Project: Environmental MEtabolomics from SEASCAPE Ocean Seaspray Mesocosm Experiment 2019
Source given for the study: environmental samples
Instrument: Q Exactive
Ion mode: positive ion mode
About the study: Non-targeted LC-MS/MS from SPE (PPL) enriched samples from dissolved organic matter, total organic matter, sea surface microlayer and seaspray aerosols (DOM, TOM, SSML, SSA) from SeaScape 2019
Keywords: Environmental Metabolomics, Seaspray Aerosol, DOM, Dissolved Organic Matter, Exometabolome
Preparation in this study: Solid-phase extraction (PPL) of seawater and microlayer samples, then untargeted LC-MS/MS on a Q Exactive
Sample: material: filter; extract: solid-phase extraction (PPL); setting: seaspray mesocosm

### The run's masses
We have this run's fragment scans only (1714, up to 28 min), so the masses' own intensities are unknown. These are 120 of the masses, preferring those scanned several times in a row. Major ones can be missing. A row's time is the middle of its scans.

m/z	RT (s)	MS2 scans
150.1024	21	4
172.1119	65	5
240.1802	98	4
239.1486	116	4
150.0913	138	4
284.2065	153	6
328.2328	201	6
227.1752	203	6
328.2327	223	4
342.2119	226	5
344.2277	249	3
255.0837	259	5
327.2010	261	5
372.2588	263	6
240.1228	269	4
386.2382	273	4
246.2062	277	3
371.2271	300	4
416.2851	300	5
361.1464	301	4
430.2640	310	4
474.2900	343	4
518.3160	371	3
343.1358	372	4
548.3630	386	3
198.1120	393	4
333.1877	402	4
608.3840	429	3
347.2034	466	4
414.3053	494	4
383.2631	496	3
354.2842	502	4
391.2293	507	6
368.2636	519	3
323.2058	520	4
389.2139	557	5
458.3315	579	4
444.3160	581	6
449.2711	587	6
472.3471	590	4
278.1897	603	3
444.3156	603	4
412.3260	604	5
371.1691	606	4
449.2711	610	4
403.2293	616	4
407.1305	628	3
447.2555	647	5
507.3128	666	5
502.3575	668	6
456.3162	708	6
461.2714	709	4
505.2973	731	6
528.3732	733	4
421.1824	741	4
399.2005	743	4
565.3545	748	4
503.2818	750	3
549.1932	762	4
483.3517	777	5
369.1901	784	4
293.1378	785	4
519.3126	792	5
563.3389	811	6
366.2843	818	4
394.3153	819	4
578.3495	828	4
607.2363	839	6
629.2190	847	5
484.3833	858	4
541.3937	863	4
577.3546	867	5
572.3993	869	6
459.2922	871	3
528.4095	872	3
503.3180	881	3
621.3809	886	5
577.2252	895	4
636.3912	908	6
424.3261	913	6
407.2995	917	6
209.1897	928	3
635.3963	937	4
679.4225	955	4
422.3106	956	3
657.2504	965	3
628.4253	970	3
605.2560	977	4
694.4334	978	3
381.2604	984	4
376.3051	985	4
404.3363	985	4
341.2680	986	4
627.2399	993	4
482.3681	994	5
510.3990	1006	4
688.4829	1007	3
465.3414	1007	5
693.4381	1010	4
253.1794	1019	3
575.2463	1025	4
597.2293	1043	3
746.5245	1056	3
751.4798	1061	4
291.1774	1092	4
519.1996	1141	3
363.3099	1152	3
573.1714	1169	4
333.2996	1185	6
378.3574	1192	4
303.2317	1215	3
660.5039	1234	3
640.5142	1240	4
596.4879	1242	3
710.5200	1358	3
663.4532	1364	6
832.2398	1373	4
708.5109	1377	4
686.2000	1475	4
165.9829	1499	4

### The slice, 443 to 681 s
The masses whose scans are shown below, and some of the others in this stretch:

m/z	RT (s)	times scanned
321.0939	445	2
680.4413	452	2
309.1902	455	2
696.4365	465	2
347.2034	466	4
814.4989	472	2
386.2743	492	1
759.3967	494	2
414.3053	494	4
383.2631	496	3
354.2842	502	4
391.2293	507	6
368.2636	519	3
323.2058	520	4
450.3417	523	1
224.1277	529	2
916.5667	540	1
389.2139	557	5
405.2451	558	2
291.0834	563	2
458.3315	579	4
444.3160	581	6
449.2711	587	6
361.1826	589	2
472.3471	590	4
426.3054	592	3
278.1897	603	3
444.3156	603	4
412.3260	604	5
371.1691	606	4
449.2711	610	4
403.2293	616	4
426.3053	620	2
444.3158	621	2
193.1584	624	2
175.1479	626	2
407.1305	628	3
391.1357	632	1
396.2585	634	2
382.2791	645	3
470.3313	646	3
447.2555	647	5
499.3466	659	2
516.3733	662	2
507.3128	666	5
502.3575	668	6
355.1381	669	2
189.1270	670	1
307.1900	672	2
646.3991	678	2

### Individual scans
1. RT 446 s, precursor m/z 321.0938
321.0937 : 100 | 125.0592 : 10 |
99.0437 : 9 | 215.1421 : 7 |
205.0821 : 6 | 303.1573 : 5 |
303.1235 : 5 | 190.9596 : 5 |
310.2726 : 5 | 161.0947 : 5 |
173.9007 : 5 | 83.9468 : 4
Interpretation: Tentative composition C14H18NaO7+.

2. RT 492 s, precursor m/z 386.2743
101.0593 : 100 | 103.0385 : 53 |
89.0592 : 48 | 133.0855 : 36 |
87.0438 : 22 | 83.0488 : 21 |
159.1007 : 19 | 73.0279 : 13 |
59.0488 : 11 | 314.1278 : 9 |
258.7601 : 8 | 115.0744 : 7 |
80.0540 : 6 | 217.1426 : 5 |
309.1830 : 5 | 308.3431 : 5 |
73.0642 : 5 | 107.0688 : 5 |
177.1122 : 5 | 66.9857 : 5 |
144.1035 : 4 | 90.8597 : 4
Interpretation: Tentative composition C17H40NO8+. This spectrum alone may not be enough to confirm it.
Peaks:
  177.1122 C8H17O4+
  159.1007 C8H15O3+
  133.0855 C6H13O3+
  115.0744 C6H11O2+
  103.0385 C4H7O3+
  101.0593 C5H9O2+
  89.0592 C4H9O2+
  87.0438 C4H7O2+
  83.0488 C5H7O+
  73.0642 C4H9O+
  73.0279 C3H5O2+
  59.0488 C3H7O+
Structure candidates for C17H36O8 [M+NH4]+, most likely first:
  10% pentaerythritol propoxylate (5/4 PO/OH), CC(O)COCC(COCC(C)O)(COCC(C)O)COCC(C)O
  8% OCCCOCC(COCCCO)(COCCCO)COCCCO
  82% something else

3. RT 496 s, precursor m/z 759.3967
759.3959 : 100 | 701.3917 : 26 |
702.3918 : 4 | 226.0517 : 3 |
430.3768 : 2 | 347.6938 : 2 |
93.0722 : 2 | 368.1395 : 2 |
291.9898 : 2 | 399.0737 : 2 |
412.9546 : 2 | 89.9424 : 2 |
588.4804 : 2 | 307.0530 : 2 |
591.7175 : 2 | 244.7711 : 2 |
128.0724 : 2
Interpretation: Tentative composition C45H56N2NaO7+.
Peaks:
  759.3959 precursor
  368.1395 C26H19NNa+

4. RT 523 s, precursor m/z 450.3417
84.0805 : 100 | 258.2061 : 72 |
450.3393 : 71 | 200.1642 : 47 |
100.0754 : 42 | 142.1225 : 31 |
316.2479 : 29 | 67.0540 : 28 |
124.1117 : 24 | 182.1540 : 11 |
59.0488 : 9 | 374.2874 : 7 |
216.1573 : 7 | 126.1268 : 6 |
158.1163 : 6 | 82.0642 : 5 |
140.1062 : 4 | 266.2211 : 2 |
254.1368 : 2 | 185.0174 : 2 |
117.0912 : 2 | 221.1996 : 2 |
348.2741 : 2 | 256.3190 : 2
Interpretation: Likely formula C23H47NO7 ([M+H]+, ion C23H48NO7+). Class: Organooxygen compounds.
Peaks:
  450.3393 precursor
  316.2479 C17H34NO4+
  258.2061 C14H28NO3+
  200.1642 C11H22NO2+
  182.1540 C11H20NO+
  158.1163 C8H16NO2+
  142.1225 C8H16NO+
  126.1268 C8H16N+
  124.1117 C8H14N+
  100.0754 C5H10NO+
  84.0805 C5H10N+
  82.0642 C5H8N+
  67.0540 C5H7+
  59.0488 C3H7O+

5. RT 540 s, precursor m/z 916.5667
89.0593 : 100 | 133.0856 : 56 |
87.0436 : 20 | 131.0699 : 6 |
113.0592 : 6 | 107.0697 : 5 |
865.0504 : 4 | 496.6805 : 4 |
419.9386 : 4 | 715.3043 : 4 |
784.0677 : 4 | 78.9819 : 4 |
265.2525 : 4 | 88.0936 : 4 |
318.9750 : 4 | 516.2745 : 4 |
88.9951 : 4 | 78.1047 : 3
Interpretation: Likely OCCOCCOCCOCCOCCOCCOCCOCCOCCOCCOCCOCCOCCOCCOCCOCCOCCOCCOCCOCCO (C40H82O21, [M+NH4]+). Class: Organooxygen compounds.
Peaks:
  133.0856 C6H13O3+ (*CCOCCOCCO)
  131.0699 C6H11O3+
  113.0592 C6H9O2+
  107.0697 C4H11O3+ (*OCCOCCO)
  89.0593 C4H9O2+ (*CCOCCO)
  87.0436 C4H7O2+
Structure candidates for C40H82O21 [M+NH4]+, most likely first:
  75% OCCOCCOCCOCCOCCOCCOCCOCCOCCOCCOCCOCCOCCOCCOCCOCCOCCOCCOCCOCCO
  25% something else

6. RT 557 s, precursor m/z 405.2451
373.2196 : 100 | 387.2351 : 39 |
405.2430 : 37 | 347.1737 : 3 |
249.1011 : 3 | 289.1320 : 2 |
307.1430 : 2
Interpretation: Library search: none. Ranked ion formulas (unconfirmed): C24H37O3S+, score 0.48. Mass differences fit H2O to 387.2351, CH4O to 373.2196.

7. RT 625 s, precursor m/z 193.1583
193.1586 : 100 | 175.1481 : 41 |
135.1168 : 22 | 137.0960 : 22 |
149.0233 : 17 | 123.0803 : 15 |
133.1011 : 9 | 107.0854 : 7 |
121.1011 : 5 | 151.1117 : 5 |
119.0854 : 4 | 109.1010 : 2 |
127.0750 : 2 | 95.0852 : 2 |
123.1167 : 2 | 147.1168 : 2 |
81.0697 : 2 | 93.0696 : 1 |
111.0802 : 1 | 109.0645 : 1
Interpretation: Likely formula C13H20O ([M+H]+, ion C13H21O+).
Peaks:
  193.1586 precursor
  175.1481 C13H19+ loss of H2O
  151.1117 C10H15O+ loss of C3H6
  137.0960 C9H13O+ loss of C4H8
  135.1168 C10H15+ loss of C3H6O
  133.1011 C10H13+ loss of C3H8O
  123.1167 C9H15+ loss of C4H6O
  123.0803 C8H11O+ loss of C5H10
  121.1011 C9H13+ loss of C4H8O
  119.0854 C9H11+ loss of C4H10O
  109.1010 C8H13+ loss of C5H8O
  107.0854 C8H11+ loss of C5H10O
  95.0852 C7H11+ loss of C6H10O
Structure candidates for C13H20O [M+H]+, most likely first:
  26% beta-ionone, CC(=O)C=CC1=C(C)CCCC1(C)C
  74% something else

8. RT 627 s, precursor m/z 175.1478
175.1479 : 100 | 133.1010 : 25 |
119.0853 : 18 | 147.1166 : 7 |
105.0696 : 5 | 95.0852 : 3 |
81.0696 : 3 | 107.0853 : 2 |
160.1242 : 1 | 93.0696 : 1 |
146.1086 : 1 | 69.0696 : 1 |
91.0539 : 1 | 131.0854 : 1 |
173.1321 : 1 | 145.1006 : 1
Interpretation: Elutes with scan 7, and the two masses fit one molecule, C13H20O, as [M+H]+ there and [M+H-H2O]+ here. The ion is then C13H19+.
Peaks:
  175.1479 precursor
  147.1166 C11H15+ loss of C2H4
  133.1010 C10H13+ loss of C3H6
  119.0853 C9H11+ loss of C4H8
  107.0853 C8H11+ loss of C5H8
  105.0696 C8H9+ loss of C5H10
  95.0852 C7H11+ loss of C6H8
  93.0696 C7H9+ loss of C6H10
  81.0696 C6H9+ loss of C7H10

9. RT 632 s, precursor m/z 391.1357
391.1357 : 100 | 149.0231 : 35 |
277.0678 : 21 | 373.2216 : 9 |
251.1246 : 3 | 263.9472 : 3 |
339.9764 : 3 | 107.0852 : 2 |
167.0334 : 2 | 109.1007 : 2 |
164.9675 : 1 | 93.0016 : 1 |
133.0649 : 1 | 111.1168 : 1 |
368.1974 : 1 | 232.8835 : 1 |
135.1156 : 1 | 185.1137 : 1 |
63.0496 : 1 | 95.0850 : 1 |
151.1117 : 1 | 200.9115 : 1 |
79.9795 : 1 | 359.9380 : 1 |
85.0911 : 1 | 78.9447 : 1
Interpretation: Ion formula C18H24NaO8+; adduct and structure open.
Peaks:
  391.1357 precursor
  277.0678 C12H14NaO6+
  251.1246 C12H20NaO4+
  167.0334 C8H7O4+
  149.0231 C8H5O3+
  109.1007 C8H13+
  107.0852 C8H11+

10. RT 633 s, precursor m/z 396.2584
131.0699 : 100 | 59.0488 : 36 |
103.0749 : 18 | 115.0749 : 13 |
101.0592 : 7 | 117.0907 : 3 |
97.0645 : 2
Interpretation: Likely formula C18H34O8 ([M+NH4]+, ion C18H38NO8+).
Peaks:
  131.0699 C6H11O3+
  115.0749 C6H11O2+
  103.0749 C5H11O2+
  101.0592 C5H9O2+
  59.0488 C3H7O+

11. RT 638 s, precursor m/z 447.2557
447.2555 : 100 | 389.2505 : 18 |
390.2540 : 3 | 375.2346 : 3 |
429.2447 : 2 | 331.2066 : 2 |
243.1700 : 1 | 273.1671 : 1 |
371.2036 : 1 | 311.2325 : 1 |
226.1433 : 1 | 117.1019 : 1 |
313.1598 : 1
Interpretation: Likely formula C20H40O9 ([M+Na]+, ion C20H40NaO9+). Class: Carboxylic acids and derivatives.
Peaks:
  447.2555 precursor
  429.2447 C20H38NaO8+ loss of H2O
  389.2505 C18H38NaO7+ loss of C2H2O2
  375.2346 C17H36NaO7+ loss of C3H4O2
  371.2036 C17H32NaO7+ loss of C3H8O2
  273.1671 C12H26NaO5+
Structure candidates for C20H40O9 [M+Na]+, most likely first:
  13% CC(O)COC(C)COC(C)COC(C)COC(C)COC(C)COCC(=O)O (in silico)
  5% CC(CO)OCC(C)OCC(C)OCC(C)OCC(C)OCC(C)OCC(=O)O (in silico)
  3% O=C(O)COCCCOCCCOCCCOCCCOCCCOCCCO (in silico)
  79% something else

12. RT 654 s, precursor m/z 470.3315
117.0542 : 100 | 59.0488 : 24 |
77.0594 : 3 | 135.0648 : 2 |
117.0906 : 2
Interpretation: Likely formula C22H44O9 ([M+NH4]+, ion C22H48NO9+).
Peaks:
  117.0542 C5H9O3+
  59.0488 C3H7O+

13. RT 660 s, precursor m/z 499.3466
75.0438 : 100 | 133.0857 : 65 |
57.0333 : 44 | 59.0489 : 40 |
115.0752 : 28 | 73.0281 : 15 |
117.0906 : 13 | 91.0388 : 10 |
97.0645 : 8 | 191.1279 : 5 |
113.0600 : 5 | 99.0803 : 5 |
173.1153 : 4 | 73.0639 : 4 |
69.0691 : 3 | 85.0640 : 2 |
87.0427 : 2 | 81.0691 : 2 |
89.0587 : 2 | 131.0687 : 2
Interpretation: Ion formula C24H51O10+; adduct and structure open.
Peaks:
  191.1279 C9H19O4+
  133.0857 C6H13O3+
  117.0906 C6H13O2+
  115.0752 C6H11O2+
  113.0600 C6H9O2+
  99.0803 C6H11O+
  97.0645 C6H9O+
  91.0388 C3H7O3+
  75.0438 C3H7O2+
  73.0281 C3H5O2+
  59.0489 C3H7O+
  57.0333 C3H5O+

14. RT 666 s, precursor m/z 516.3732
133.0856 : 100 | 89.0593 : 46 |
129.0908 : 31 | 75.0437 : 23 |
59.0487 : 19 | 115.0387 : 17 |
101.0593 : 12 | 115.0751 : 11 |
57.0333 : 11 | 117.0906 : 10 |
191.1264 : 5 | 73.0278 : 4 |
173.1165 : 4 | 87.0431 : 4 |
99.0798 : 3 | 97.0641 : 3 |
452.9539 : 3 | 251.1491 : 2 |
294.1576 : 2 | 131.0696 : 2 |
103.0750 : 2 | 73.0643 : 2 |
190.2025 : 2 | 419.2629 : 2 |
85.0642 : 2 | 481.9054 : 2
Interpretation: Likely formula C24H50O10 ([M+NH4]+, ion C24H54NO10+). Class: Organooxygen compounds.
Peaks:
  191.1264 C9H19O4+
  133.0856 C6H13O3+
  129.0908 C7H13O2+
  117.0906 C6H13O2+
  115.0751 C6H11O2+
  115.0387 C5H7O3+
  101.0593 C5H9O2+
  89.0593 C4H9O2+
  75.0437 C3H7O2+
  73.0278 C3H5O2+
  59.0487 C3H7O+
  57.0333 C3H5O+

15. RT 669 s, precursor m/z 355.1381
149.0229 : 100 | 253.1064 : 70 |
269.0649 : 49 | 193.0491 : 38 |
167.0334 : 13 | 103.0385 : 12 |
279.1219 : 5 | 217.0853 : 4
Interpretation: Likely formula C17H22O8 ([M+H]+, ion C17H23O8+).
Peaks:
  279.1219 C15H19O5+ loss of C2H4O3
  269.0649 C12H13O7+ loss of C5H10O
  253.1064 C13H17O5+
  193.0491 C10H9O4+
  167.0334 C8H7O4+
  149.0229 C8H5O3+
  103.0385 C4H7O3+

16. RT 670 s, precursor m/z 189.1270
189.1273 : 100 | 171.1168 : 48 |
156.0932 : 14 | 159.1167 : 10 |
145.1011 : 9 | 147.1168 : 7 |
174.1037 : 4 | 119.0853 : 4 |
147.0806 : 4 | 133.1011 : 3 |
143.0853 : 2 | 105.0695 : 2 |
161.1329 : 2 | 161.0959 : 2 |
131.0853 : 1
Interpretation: Ion formula C13H17O+; adduct and structure open.
Peaks:
  189.1273 precursor
  171.1168 C13H15+ loss of H2O
  159.1167 C12H15+ loss of CH2O
  156.0932 C12H12+•
  147.1168 C11H15+ loss of C2H2O
  147.0806 C10H11O+ loss of C3H6
  145.1011 C11H13+ loss of C2H4O
  143.0853 C11H11+ loss of C2H6O
  133.1011 C10H13+ loss of C3H4O
  119.0853 C9H11+ loss of C4H6O
  105.0695 C8H9+ loss of C5H8O

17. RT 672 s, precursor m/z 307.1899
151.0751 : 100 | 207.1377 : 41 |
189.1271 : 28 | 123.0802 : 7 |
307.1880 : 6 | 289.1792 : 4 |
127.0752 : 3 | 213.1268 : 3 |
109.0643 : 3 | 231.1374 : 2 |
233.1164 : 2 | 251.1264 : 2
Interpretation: Ion formula C18H27O4+; adduct and structure open.
Peaks:
  307.1880 precursor
  207.1377 C13H19O2+
  189.1271 C13H17O+
  151.0751 C9H11O2+
  123.0802 C8H11O+

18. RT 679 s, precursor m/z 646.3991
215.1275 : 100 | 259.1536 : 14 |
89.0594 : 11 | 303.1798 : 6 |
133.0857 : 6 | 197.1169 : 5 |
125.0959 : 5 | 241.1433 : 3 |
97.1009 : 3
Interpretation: Likely formula C29H56O14 ([M+NH4]+, ion C29H60NO14+).
Peaks:
  303.1798 C15H27O6+
  259.1536 C13H23O5+
  215.1275 C11H19O4+
  197.1169 C11H17O3+
  133.0857 C6H13O3+
  125.0959 C8H13O+
  89.0594 C4H9O2+
Structure candidates for C29H56O14 [M+NH4]+, most likely first:
  16% O=C(O)CCCCCCCC(=O)OCCOCCOCCOCCOCCOCCOCCOCCOCCOCCO (in silico)
  84% something else

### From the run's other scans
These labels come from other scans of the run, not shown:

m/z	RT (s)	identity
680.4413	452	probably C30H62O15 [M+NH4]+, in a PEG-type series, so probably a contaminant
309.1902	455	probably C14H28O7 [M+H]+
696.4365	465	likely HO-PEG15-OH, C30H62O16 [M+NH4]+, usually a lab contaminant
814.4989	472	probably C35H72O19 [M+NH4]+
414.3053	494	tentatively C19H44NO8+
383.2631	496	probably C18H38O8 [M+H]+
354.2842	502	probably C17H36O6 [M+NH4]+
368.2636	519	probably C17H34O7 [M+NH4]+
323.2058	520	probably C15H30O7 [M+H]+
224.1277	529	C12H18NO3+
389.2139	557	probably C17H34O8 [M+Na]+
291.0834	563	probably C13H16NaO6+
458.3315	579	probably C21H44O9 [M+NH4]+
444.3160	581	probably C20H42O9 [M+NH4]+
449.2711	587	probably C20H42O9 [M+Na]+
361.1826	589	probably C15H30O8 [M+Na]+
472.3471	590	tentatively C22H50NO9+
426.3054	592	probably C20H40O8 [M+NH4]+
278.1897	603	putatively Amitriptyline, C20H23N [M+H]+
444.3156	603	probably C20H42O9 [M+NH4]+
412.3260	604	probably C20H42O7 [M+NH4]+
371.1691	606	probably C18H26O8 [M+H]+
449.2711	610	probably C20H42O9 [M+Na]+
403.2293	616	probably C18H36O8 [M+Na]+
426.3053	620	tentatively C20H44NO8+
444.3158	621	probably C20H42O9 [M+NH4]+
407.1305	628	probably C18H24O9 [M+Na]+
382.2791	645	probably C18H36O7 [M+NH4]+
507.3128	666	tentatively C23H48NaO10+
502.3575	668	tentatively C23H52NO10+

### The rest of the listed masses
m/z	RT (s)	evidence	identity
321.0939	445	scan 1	tentatively C14H18NaO7+
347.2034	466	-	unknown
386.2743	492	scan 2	tentatively C17H40NO8+
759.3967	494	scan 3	tentatively C45H56N2NaO7+
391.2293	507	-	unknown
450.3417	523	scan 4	probably C23H47NO7 [M+H]+
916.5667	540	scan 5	likely OCCOCCOCCOCCOCCOCCOCCOCCOCCOCCOCCOCCOCCOCCOCCOCCOCCOCCOCCOCCO, C40H82O21 [M+NH4]+, usually a lab contaminant
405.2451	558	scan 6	unknown
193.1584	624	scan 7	probably C13H20O [M+H]+
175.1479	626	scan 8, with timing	probably [M+H-H2O]+ of the molecule that gives 193.1584 (C13H20O)
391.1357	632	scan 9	C18H24NaO8+
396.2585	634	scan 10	probably C18H34O8 [M+NH4]+
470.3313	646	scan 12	probably C22H44O9 [M+NH4]+
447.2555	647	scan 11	probably C20H40O9 [M+Na]+
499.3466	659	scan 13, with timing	probably [M+H]+ of the molecule that gives 516.3733 (C24H50O10)
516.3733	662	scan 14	probably C24H50O10 [M+NH4]+
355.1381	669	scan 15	probably C17H22O8 [M+H]+
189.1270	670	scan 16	C13H17O+
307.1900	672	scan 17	C18H27O4+
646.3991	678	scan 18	probably C29H56O14 [M+NH4]+

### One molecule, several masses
- At 624 s, 2 masses probably come from one molecule, C13H20O: 193.1584 [M+H]+ and 175.1479 [M+H-H2O]+.
- At 662 s, 2 masses probably come from one molecule, C24H50O10: 516.3733 [M+NH4]+ and 499.3466 [M+H]+.